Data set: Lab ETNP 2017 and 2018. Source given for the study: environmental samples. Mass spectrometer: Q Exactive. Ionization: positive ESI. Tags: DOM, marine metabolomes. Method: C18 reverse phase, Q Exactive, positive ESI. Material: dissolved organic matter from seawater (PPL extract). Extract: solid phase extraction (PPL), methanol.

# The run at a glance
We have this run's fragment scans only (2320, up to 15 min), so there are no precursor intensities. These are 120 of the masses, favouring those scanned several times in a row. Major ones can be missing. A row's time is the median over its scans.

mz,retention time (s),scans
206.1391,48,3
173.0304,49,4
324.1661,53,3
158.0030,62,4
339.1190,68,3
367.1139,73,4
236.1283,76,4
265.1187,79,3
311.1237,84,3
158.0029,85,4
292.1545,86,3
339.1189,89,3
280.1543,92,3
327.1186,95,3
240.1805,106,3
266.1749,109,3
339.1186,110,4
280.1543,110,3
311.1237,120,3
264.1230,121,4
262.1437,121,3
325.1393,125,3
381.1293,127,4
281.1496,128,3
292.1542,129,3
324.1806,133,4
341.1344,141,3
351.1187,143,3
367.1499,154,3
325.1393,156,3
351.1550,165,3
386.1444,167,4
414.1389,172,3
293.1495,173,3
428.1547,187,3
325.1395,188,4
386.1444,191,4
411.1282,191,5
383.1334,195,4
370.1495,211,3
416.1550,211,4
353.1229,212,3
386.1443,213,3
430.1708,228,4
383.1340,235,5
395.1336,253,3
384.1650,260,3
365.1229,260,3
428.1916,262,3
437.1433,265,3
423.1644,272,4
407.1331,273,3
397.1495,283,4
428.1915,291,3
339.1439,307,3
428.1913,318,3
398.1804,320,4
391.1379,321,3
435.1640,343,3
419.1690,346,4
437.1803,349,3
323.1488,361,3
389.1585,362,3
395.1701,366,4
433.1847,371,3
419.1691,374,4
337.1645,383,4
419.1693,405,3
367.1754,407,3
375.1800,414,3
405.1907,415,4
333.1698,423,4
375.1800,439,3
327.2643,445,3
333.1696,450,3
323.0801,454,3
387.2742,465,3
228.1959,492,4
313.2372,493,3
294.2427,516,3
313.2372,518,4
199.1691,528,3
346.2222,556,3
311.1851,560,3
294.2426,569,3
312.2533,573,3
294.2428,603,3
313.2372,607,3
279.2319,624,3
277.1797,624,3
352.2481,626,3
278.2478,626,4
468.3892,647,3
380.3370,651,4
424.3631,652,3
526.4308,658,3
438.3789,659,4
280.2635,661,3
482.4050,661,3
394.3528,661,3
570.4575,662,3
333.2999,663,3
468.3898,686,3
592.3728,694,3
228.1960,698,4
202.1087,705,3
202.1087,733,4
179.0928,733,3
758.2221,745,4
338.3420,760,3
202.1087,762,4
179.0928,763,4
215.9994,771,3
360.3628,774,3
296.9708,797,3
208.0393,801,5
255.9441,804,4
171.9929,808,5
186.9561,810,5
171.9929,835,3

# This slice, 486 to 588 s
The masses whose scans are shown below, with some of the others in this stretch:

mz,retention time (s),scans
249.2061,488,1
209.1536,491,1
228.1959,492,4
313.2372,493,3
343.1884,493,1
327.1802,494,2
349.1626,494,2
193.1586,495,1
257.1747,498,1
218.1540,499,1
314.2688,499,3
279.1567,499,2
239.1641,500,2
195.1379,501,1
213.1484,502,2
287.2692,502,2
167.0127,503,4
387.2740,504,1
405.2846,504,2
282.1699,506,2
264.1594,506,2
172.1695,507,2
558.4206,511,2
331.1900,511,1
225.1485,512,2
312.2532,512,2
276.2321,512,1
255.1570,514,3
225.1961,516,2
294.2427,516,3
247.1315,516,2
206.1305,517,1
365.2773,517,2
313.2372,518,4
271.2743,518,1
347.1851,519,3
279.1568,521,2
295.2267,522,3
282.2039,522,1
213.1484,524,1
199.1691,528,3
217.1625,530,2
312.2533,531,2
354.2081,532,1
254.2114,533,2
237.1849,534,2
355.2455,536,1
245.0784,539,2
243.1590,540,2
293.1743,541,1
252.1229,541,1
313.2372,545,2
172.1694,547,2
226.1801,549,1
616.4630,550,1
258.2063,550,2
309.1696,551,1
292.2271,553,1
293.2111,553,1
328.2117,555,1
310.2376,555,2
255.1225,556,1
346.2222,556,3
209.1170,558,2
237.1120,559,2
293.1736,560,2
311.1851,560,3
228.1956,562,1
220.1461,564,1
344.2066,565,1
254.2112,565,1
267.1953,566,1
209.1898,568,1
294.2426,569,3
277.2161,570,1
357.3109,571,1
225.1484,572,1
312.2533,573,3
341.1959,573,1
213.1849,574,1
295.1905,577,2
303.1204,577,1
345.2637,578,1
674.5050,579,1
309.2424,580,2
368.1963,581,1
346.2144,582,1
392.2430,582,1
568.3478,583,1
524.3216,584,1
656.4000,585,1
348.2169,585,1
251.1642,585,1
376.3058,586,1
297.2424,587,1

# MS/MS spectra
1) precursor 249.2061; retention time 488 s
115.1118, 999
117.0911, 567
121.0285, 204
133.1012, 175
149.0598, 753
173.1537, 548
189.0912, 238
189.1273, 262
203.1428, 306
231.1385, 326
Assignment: Ion C13H29O4+, likely [M+H]+ of C13H28O4; structure open.

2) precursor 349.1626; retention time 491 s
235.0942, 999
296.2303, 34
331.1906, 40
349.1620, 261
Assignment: Tentative composition C17H26NaO6+.
Peaks: 235.0942 C11H16NaO4+; 349.1620 C17H26NaO6+ precursor

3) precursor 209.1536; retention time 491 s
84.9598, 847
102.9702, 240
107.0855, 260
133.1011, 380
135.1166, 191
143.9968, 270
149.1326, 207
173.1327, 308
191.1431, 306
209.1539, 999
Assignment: The ion is C13H21O2+.
Peaks: 107.0855 C8H11+; 133.1011 C10H13+ loss of C3H8O2; 135.1166 C10H15+ loss of C3H6O2; 149.1326 C11H17+ loss of C2H4O2; 173.1327 C13H17+ loss of 2 H2O; 191.1431 C13H19O+ loss of H2O; 209.1539 C13H21O2+ precursor

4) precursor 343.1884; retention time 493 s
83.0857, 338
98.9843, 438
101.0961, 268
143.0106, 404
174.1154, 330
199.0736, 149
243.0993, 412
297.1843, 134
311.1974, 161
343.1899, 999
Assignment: [M+H]+ of C14H31O7P; a weak lead is bis(2-butoxyethyl) 2-hydroxyethyl phosphate, CCCCOCCOP(=O)(OCCO)OCCOCCCC or something close to it.
Possible structures for C14H31O7P [M+H]+ (probability): bis(2-butoxyethyl) 2-hydroxyethyl phosphate, CCCCOCCOP(=O)(OCCO)OCCOCCCC: 0.22; other: 0.78
Peaks: 83.0857 C6H11+; 98.9843 H4O4P+; 101.0961 C6H13O+; 143.0106 C2H8O5P+; 199.0736 C6H16O5P+; 243.0993 C8H20O6P+; 343.1899 C14H32O7P+ precursor

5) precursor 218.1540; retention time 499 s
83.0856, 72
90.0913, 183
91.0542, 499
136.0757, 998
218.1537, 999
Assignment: [M+H]+ of C14H19NO, probably N-Cyclohexyl-2-phenylacetamide, O=C(Cc1ccccc1)NC1CCCCC1. Likely class: Benzene and substituted derivatives.
Possible structures for C14H19NO [M+H]+ (probability): N-Cyclohexyl-2-phenylacetamide, O=C(Cc1ccccc1)NC1CCCCC1: 0.74; other: 0.26
Peaks: 83.0856 C6H11+; 90.0913 C4H12NO+; 91.0542 C7H7+ benzyl/tropylium; 136.0757 C8H10NO+ loss of C6H10; 218.1537 C14H20NO+ precursor

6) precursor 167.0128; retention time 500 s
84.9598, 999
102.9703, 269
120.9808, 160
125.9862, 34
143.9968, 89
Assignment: Likely inorganic or metal-containing ion.

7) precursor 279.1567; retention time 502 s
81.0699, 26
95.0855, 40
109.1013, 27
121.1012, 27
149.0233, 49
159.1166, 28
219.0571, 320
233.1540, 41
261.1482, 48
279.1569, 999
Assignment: The ion is C14H24NaO4+. Another ion of the same compound would help confirm this.

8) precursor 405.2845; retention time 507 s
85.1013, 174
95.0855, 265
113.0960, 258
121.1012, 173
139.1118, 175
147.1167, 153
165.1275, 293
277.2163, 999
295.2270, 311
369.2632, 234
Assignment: A weak lead: MG 18:1;O3, C21H40O7, [M+H]+.
Peaks: 85.1013 C6H13+; 95.0855 C7H11+; 113.0960 C7H13O+; 121.1012 C9H13+; 139.1118 C9H15O+; 147.1167 C11H15+; 165.1275 C11H17O+; 277.2163 C18H29O2+; 295.2270 C18H31O3+; 369.2632 C21H37O5+ loss of 2 H2O

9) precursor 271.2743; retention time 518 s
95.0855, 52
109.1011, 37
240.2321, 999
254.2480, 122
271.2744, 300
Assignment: [M+H]+ of C16H34N2O; a weak lead is N-[3-(methylamino)propyl]dodecanamide, CCCCCCCCCCCC(=O)NCCCNC or something close to it.
Peaks: 95.0855 C7H11+; 240.2321 C15H30NO+ loss of CH5N; 254.2480 C16H32NO+ loss of NH3; 271.2744 C16H35N2O+ precursor

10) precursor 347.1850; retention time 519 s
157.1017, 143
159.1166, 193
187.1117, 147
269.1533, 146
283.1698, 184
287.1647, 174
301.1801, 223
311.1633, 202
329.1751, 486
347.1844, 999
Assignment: The ion is C20H27O5+.
Peaks: 157.1017 C12H13+; 159.1166 C12H15+; 187.1117 C13H15O+; 269.1533 C18H21O2+ loss of C2H6O3; 283.1698 C19H23O2+ loss of CH2O2 + H2O; 287.1647 C18H23O3+ loss of C2H4O2; 301.1801 C19H25O3+ loss of CH2O2; 311.1633 C20H23O3+ loss of 2 H2O; 329.1751 C20H25O4+ loss of H2O; 347.1844 C20H27O5+ precursor

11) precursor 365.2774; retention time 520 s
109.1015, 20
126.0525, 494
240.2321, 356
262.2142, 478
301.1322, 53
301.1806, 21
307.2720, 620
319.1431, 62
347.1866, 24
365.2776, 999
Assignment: [M+Na]+ of C19H38N2O3: Lauramidopropyl betaine, CCCCCCCCCCCC(=O)NCCC[N+](C)(C)CC(=O)[O-], or an isomer much like it. Likely class: Carboxylic acids and derivatives.
Peaks: 126.0525 C4H9NNaO2+; 240.2321 C15H30NO+; 262.2142 C15H29NNaO+; 307.2720 C17H36N2NaO+ loss of C2H2O2; 365.2776 C19H38N2NaO3+ precursor

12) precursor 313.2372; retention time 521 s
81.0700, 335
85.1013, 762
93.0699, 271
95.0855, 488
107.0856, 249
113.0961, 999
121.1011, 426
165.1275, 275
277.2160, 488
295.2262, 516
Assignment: The ion is C18H33O4+.
Peaks: 81.0700 C6H9+; 85.1013 C6H13+; 93.0699 C7H9+; 95.0855 C7H11+; 107.0856 C8H11+; 113.0961 C7H13O+; 121.1011 C9H13+; 165.1275 C11H17O+; 277.2160 C18H29O2+ loss of 2 H2O; 295.2262 C18H31O3+ loss of H2O

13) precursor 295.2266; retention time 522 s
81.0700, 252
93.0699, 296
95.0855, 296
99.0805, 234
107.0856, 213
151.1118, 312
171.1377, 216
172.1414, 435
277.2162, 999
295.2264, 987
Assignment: Ion C18H31O3+, likely [M+H]+ of C18H30O3; structure open.
Peaks: 81.0700 C6H9+; 93.0699 C7H9+; 95.0855 C7H11+; 99.0805 C6H11O+; 107.0856 C8H11+; 151.1118 C10H15O+; 171.1377 C10H19O2+; 277.2162 C18H29O2+ loss of H2O; 295.2264 C18H31O3+ precursor

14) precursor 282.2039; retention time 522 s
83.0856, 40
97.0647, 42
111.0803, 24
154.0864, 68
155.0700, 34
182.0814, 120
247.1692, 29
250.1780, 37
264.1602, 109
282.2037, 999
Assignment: Tentative composition C14H29NNaO3+. Another ion of the same compound would help confirm this.

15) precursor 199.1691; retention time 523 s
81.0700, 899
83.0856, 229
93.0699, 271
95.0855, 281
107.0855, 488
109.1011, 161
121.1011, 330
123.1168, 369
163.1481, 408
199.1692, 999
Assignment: The ion is C12H23O2+.
Peaks: 81.0700 C6H9+; 83.0856 C6H11+; 93.0699 C7H9+; 95.0855 C7H11+; 107.0855 C8H11+; 109.1011 C8H13+ loss of C4H10O2; 121.1011 C9H13+; 123.1168 C9H15+ loss of C3H8O2; 163.1481 C12H19+ loss of 2 H2O; 199.1692 C12H23O2+ precursor

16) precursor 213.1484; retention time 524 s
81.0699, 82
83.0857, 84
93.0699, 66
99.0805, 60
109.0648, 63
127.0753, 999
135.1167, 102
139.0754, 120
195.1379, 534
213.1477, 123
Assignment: The ion is C12H21O3+.
Peaks: 81.0699 C6H9+; 83.0857 C6H11+; 93.0699 C7H9+; 99.0805 C6H11O+; 109.0648 C7H9O+; 127.0753 C7H11O2+ loss of C5H10O; 135.1167 C10H15+ loss of C2H6O3; 139.0754 C8H11O2+ loss of C4H10O; 195.1379 C12H19O2+ loss of H2O; 213.1477 C12H21O3+ precursor

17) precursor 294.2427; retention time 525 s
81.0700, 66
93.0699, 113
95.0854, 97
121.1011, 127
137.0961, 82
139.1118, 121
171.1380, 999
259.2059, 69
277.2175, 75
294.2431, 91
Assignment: The ion is C18H32NO2+.
Peaks: 81.0700 C6H9+; 93.0699 C7H9+; 95.0854 C7H11+; 121.1011 C9H13+; 137.0961 C9H13O+; 139.1118 C9H15O+; 171.1380 C10H19O2+; 259.2059 C18H27O+ loss of H2O + NH3; 294.2431 C18H32NO2+ precursor

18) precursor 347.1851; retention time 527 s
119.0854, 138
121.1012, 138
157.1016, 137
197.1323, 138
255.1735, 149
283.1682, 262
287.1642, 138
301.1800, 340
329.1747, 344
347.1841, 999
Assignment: The ion is C20H27O5+.
Peaks: 119.0854 C9H11+; 121.1012 C9H13+; 157.1016 C12H13+; 197.1323 C15H17+; 255.1735 C18H23O+ loss of C2H4O4; 287.1642 C18H23O3+ loss of C2H4O2; 301.1800 C19H25O3+ loss of CH2O2; 329.1747 C20H25O4+ loss of H2O; 347.1841 C20H27O5+ precursor

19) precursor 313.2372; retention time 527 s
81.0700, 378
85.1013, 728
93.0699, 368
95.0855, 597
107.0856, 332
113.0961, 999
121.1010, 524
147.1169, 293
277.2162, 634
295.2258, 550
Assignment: The ion is C18H33O4+.
Possible structures for C18H32O4 [M+H]+ (probability): 10,12-dioxooctadecanoic acid, CCCCCCC(=O)CC(=O)CCCCCCCCC(=O)O: 0.13; other: 0.87
Peaks: 81.0700 C6H9+; 85.1013 C6H13+; 93.0699 C7H9+; 95.0855 C7H11+; 107.0856 C8H11+; 113.0961 C7H13O+; 121.1010 C9H13+; 147.1169 C11H15+; 277.2162 C18H29O2+ loss of 2 H2O

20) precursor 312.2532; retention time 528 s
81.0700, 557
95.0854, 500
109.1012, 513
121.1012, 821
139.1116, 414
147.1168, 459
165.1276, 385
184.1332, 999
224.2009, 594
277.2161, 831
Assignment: The ion is C18H34NO3+.
Peaks: 81.0700 C6H9+; 95.0854 C7H11+; 109.1012 C8H13+; 121.1012 C9H13+; 139.1116 C9H15O+; 147.1168 C11H15+; 165.1276 C11H17O+; 184.1332 C10H18NO2+; 224.2009 C14H26NO+ loss of C4H8O2; 277.2161 C18H29O2+ loss of H2O + NH3

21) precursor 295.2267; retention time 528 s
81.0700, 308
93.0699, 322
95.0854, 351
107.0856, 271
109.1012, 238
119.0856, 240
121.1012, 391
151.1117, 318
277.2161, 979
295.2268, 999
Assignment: The ion is C18H31O3+.
Peaks: 81.0700 C6H9+; 93.0699 C7H9+; 95.0854 C7H11+; 107.0856 C8H11+; 109.1012 C8H13+; 119.0856 C9H11+; 121.1012 C9H13+; 151.1117 C10H15O+; 277.2161 C18H29O2+ loss of H2O; 295.2268 C18H31O3+ precursor

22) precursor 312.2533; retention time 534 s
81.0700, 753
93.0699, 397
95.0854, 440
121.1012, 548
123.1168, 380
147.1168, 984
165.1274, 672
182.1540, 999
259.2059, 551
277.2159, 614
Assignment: The ion is C18H34NO3+.
Peaks: 81.0700 C6H9+; 93.0699 C7H9+; 95.0854 C7H11+; 121.1012 C9H13+; 123.1168 C9H15+; 147.1168 C11H15+; 165.1274 C11H17O+; 182.1540 C11H20NO+; 259.2059 C18H27O+ loss of 2 H2O + NH3; 277.2159 C18H29O2+ loss of H2O + NH3

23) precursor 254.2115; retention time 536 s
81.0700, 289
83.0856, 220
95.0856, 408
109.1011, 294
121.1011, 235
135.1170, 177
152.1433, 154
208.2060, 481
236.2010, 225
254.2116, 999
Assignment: The ion is C15H28NO2+.
Peaks: 81.0700 C6H9+; 83.0856 C6H11+; 95.0856 C7H11+; 109.1011 C8H13+; 121.1011 C9H13+; 135.1170 C10H15+; 152.1433 C10H18N+; 208.2060 C14H26N+ loss of CH2O2; 236.2010 C15H26NO+ loss of H2O; 254.2116 C15H28NO2+ precursor

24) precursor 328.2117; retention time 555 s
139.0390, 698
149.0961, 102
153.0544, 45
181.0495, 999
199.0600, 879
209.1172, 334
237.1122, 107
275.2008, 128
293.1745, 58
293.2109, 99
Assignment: Ion C17H30NO5+, likely [M+NH4]+ of C17H26O5; structure open.
Peaks: 139.0390 C7H7O3+; 149.0961 C10H13O+; 153.0544 C8H9O3+; 199.0600 C9H11O5+; 209.1172 C12H17O3+; 293.1745 C17H25O4+ loss of H2O + NH3

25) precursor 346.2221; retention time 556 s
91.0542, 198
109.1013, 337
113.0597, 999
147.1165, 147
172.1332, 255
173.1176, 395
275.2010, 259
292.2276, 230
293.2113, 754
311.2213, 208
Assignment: Tentative composition C17H32NO6+. A better scan would help confirm this.
Peaks: 91.0542 C7H7+; 109.1013 C8H13+; 113.0597 C6H9O2+; 147.1165 C11H15+; 172.1332 C9H18NO2+; 173.1176 C9H17O3+

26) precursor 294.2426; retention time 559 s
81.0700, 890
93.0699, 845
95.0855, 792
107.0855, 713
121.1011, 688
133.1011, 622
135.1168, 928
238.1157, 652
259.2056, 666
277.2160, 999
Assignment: The ion is C18H32NO2+.
Peaks: 81.0700 C6H9+; 93.0699 C7H9+; 95.0855 C7H11+; 107.0855 C8H11+; 121.1011 C9H13+; 133.1011 C10H13+; 135.1168 C10H15+; 259.2056 C18H27O+ loss of H2O + NH3; 277.2160 C18H29O2+ loss of NH3

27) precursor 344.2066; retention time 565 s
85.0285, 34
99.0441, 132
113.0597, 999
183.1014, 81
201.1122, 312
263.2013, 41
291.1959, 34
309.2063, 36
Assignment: Tentative composition C17H30NO6+.
Peaks: 99.0441 C5H7O2+; 113.0597 C6H9O2+; 183.1014 C10H15O3+; 201.1122 C10H17O4+

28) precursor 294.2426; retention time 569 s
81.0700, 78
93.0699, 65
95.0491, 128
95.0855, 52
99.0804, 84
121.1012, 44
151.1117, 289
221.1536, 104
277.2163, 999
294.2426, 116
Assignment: The ion is C18H32NO2+.
Peaks: 81.0700 C6H9+; 93.0699 C7H9+; 95.0491 C6H7O+; 95.0855 C7H11+; 99.0804 C6H11O+; 121.1012 C9H13+; 151.1117 C10H15O+; 221.1536 C14H21O2+ loss of C4H11N; 277.2163 C18H29O2+ loss of NH3; 294.2426 C18H32NO2+ precursor

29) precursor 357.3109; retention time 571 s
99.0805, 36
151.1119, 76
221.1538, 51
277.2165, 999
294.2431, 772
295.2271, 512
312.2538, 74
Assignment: Tentative composition C20H41N2O3+. Another ion of the same compound would help confirm this. Much of the strong signal is not assigned to this ion.

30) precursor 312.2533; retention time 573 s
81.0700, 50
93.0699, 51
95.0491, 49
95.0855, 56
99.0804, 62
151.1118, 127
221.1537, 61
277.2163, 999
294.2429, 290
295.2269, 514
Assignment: The ion is C18H34NO3+.
Peaks: 81.0700 C6H9+; 93.0699 C7H9+; 95.0491 C6H7O+; 95.0855 C7H11+; 99.0804 C6H11O+; 151.1118 C10H15O+; 277.2163 C18H29O2+ loss of H2O + NH3; 294.2429 C18H32NO2+ loss of H2O; 295.2269 C18H31O3+ loss of NH3

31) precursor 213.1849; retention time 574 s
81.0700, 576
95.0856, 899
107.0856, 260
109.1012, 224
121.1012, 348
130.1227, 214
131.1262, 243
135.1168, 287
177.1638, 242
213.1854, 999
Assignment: Ion C13H25O2+, likely [M+H]+ of C13H24O2; structure open.
Peaks: 81.0700 C6H9+; 95.0856 C7H11+; 107.0856 C8H11+; 109.1012 C8H13+; 135.1168 C10H15+; 177.1638 C13H21+ loss of 2 H2O; 213.1854 C13H25O2+ precursor

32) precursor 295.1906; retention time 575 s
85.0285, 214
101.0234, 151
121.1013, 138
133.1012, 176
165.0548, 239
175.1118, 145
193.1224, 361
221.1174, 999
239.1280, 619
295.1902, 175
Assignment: The ion is C17H27O4+.
Peaks: 85.0285 C4H5O2+; 101.0234 C4H5O3+; 121.1013 C9H13+; 133.1012 C10H13+; 165.0548 C9H9O3+; 175.1118 C12H15O+; 193.1224 C12H17O2+; 221.1174 C13H17O3+ loss of C4H10O; 239.1280 C13H19O4+ loss of C4H8; 295.1902 C17H27O4+ precursor

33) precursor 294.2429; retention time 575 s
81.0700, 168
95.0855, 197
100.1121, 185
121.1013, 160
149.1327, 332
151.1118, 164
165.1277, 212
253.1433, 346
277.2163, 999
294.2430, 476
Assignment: The ion is C18H32NO2+.
Peaks: 81.0700 C6H9+; 95.0855 C7H11+; 121.1013 C9H13+; 149.1327 C11H17+; 151.1118 C10H15O+; 165.1277 C11H17O+; 277.2163 C18H29O2+ loss of NH3; 294.2430 C18H32NO2+ precursor

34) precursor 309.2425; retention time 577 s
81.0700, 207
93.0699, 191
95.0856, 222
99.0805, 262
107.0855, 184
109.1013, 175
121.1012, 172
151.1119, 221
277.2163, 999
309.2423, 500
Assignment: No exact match. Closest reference: FA 18:3;O ([M+H]+ 295.2268), shifted by +14.0157 (+CH2). Ion C19H33O3+, neutral C19H32O3. The scaffold is a hypothesis.
Peaks: 81.0700 C6H9+; 93.0699 C7H9+; 95.0856 C7H11+; 99.0805 C6H11O+; 107.0855 C8H11+; 109.1013 C8H13+; 121.1012 C9H13+; 151.1119 C10H15O+; 277.2163 C18H29O2+ loss of CH4O; 309.2423 C19H33O3+ precursor

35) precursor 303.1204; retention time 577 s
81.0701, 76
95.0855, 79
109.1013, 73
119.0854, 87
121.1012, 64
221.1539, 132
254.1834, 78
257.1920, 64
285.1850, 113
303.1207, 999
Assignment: Ion C15H20NaO5+, likely [M+Na]+ of C15H20O5; structure open.
Possible structures for C15H20O5 [M+Na]+ (probability): Phaseic acid, CC(C=CC1(O)C2(C)COC1(C)CC(=O)C2)=CC(=O)O: 0.04; CC(C)C1C2OC(=O)C1C1CCC3(C)C(=O)OC13C2O: 0.03; Asperaculin A, CC1(C)CC2(C)COC(=O)C3OC(=O)C4(O)CCC1C324: 0.03; other: 0.90
Peaks: 81.0701 C6H9+; 95.0855 C7H11+; 109.1013 C8H13+; 119.0854 C9H11+; 121.1012 C9H13+; 303.1207 C15H20NaO5+ precursor

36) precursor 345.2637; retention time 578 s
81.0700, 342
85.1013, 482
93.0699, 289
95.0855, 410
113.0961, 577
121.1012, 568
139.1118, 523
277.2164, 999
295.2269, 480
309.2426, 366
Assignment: A weak lead: FA 18:1;O3 methyl ester, C19H36O5, [M+H]+.
Peaks: 81.0700 C6H9+; 85.1013 C6H13+; 93.0699 C7H9+; 95.0855 C7H11+; 113.0961 C7H13O+; 121.1012 C9H13+; 139.1118 C9H15O+; 277.2164 C18H29O2+; 295.2269 C18H31O3+; 309.2426 C19H33O3+ loss of 2 H2O

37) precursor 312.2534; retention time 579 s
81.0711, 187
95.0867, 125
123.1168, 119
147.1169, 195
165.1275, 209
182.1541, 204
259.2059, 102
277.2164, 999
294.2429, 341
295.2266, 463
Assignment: The ion is C18H34NO3+.
Peaks: 123.1168 C9H15+; 147.1169 C11H15+; 165.1275 C11H17O+; 182.1541 C11H20NO+; 259.2059 C18H27O+ loss of 2 H2O + NH3; 277.2164 C18H29O2+ loss of H2O + NH3; 294.2429 C18H32NO2+ loss of H2O; 295.2266 C18H31O3+ loss of NH3

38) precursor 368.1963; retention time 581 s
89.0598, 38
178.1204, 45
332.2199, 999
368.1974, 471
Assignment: Tentative composition C18H32ClNNaO3+.
Peaks: 178.1204 C9H17NNaO+; 332.2199 C18H31NNaO3+ loss of HCl; 368.1974 C18H32ClNNaO3+ precursor

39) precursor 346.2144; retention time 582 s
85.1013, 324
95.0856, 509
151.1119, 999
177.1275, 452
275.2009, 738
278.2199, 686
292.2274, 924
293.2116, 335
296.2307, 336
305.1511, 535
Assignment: Fragments with one fitting formula: 151.1119 C10H15O+, 95.0856 C7H11+, 85.1013 C6H13+.

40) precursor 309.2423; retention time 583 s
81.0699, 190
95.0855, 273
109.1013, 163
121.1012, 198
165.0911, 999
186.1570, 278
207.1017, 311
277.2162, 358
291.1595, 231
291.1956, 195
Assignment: Elutes with scan 36, and together they fit one molecule, C19H36O5, as [M+H]+ there and [M+H-2H2O]+ here. So this ion is probably C19H33O3+.
Peaks: 81.0699 C6H9+; 95.0855 C7H11+; 109.1013 C8H13+; 121.1012 C9H13+; 165.0911 C10H13O2+; 277.2162 C18H29O2+ loss of CH4O

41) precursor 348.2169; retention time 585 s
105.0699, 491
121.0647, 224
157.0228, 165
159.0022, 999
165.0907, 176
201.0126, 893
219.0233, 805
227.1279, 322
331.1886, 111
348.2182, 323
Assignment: Tentative composition C20H30NO4+. Much of the strong signal is not assigned to this ion.

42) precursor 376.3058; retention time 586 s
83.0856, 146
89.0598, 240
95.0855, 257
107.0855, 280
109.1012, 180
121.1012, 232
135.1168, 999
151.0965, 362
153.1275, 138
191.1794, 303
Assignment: Ion C20H42NO5+, likely [M+NH4]+ of C20H38O5; structure open.
Peaks: 83.0856 C6H11+; 95.0855 C7H11+; 107.0855 C8H11+; 109.1012 C8H13+; 121.1012 C9H13+; 135.1168 C10H15+; 151.0965 C6H15O4+; 153.1275 C10H17O+; 191.1794 C14H23+

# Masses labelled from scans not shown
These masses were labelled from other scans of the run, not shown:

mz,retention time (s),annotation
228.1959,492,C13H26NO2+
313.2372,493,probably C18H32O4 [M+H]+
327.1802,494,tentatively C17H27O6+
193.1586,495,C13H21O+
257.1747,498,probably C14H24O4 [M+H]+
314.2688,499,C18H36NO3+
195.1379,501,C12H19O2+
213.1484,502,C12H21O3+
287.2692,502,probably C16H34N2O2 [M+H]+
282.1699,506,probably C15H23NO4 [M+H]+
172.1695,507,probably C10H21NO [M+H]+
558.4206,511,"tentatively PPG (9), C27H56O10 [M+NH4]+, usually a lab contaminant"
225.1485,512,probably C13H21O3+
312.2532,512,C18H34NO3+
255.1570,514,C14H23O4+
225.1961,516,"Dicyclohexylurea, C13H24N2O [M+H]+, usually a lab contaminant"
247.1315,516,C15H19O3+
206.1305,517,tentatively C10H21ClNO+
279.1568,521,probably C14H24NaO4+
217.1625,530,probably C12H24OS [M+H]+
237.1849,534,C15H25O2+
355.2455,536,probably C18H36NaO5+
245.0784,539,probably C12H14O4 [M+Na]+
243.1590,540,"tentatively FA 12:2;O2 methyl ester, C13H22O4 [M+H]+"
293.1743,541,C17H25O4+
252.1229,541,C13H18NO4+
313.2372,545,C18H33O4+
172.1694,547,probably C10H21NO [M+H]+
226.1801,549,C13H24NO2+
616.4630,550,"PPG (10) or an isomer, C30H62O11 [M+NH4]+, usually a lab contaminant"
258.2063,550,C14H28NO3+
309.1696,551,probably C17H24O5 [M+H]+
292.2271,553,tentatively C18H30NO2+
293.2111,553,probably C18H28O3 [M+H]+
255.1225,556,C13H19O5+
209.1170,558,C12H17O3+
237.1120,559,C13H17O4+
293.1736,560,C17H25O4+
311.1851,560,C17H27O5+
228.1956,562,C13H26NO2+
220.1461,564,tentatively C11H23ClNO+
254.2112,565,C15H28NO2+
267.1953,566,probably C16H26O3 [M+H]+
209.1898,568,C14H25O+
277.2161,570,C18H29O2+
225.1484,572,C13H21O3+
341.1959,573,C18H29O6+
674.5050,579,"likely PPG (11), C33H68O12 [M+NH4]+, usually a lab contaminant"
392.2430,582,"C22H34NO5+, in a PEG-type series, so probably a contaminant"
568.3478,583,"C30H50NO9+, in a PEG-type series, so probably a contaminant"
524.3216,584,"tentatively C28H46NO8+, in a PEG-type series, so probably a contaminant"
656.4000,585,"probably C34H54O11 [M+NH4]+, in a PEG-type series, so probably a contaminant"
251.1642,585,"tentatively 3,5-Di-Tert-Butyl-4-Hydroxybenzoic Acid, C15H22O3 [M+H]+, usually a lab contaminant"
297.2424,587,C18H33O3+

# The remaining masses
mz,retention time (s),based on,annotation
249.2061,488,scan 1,probably C13H28O4 [M+H]+
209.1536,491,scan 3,C13H21O2+
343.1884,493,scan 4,"tentatively bis(2-butoxyethyl) 2-hydroxyethyl phosphate or an isomer, C14H31O7P [M+H]+, usually a lab contaminant"
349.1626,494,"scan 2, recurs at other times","tentatively C17H26NaO6+ (perhaps background, or a peak's tail)"
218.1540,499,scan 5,"likely N-Cyclohexyl-2-phenylacetamide, C14H19NO [M+H]+"
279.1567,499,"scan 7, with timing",probably [M+Na]+ of the molecule that gives 257.1747 (C14H24O4)
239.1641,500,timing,probably [M+H-H2O]+ of the molecule that gives 257.1747 (C14H24O4)
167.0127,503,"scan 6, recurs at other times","probably an inorganic or metal-containing ion (perhaps background, or a peak's tail)"
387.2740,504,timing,probably [M+H-H2O]+ of the molecule that gives 405.2846 (tentatively MG 18:1;O3)
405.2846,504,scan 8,"tentatively MG 18:1;O3, C21H40O7 [M+H]+"
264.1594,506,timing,probably [M+H-H2O]+ of the molecule that gives 282.1699 (C15H23NO4)
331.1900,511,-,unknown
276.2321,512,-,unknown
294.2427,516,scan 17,C18H32NO2+
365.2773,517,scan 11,"Lauramidopropyl betaine or an isomer, C19H38N2O3 [M+Na]+, usually a lab contaminant"
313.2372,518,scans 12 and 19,C18H33O4+
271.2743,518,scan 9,"tentatively N-[3-(methylamino)propyl]dodecanamide or an isomer, C16H34N2O [M+H]+, usually a lab contaminant"
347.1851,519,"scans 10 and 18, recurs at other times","C20H27O5+ (perhaps background, or a peak's tail)"
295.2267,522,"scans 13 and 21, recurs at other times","probably C18H30O3 [M+H]+ (perhaps background, or a peak's tail)"
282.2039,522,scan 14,tentatively C14H29NNaO3+
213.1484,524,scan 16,C12H21O3+
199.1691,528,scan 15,C12H23O2+
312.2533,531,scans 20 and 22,C18H34NO3+
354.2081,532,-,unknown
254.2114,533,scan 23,C15H28NO2+
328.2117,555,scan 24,probably C17H26O5 [M+NH4]+
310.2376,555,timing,probably [M+NH4]+ of the molecule that gives 293.2111 (C18H28O3)
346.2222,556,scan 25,tentatively C17H32NO6+
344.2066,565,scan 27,tentatively C17H30NO6+
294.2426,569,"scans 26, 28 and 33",C18H32NO2+
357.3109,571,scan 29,tentatively C20H41N2O3+ (the spectrum may be mixed)
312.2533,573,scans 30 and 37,C18H34NO3+
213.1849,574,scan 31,probably C13H24O2 [M+H]+
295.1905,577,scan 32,C17H27O4+
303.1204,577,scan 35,probably C15H20O5 [M+Na]+
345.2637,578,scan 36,"tentatively FA 18:1;O3 methyl ester, C19H36O5 [M+H]+"
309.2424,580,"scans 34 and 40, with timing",probably [M+H-2H2O]+ of the molecule that gives 345.2637 (tentatively FA 18:1;O3 methyl ester)
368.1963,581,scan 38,tentatively C18H32ClNNaO3+
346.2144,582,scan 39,unknown
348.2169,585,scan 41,"tentatively C20H30NO4+ (the spectrum may be mixed), in a PEG-type series, so probably a contaminant"
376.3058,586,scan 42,probably C20H38O5 [M+NH4]+

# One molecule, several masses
- At 498 s, 3 masses probably come from one molecule, C14H24O4: 257.1747 [M+H]+, 279.1567 [M+Na]+ and 239.1641 [M+H-H2O]+.
- At 504 s, 2 masses probably come from one molecule, tentatively MG 18:1;O3 (C21H40O7): 405.2846 [M+H]+ and 387.2740 [M+H-H2O]+.
- At 506 s, 2 masses probably come from one molecule, C15H23NO4: 282.1699 [M+H]+ and 264.1594 [M+H-H2O]+.
- At 553 s, 2 masses probably come from one molecule, C18H28O3: 293.2111 [M+H]+ and 310.2376 [M+NH4]+.
- At 578 s, 2 masses probably come from one molecule, tentatively FA 18:1;O3 methyl ester (C19H36O5): 345.2637 [M+H]+ and 309.2424 [M+H-2H2O]+.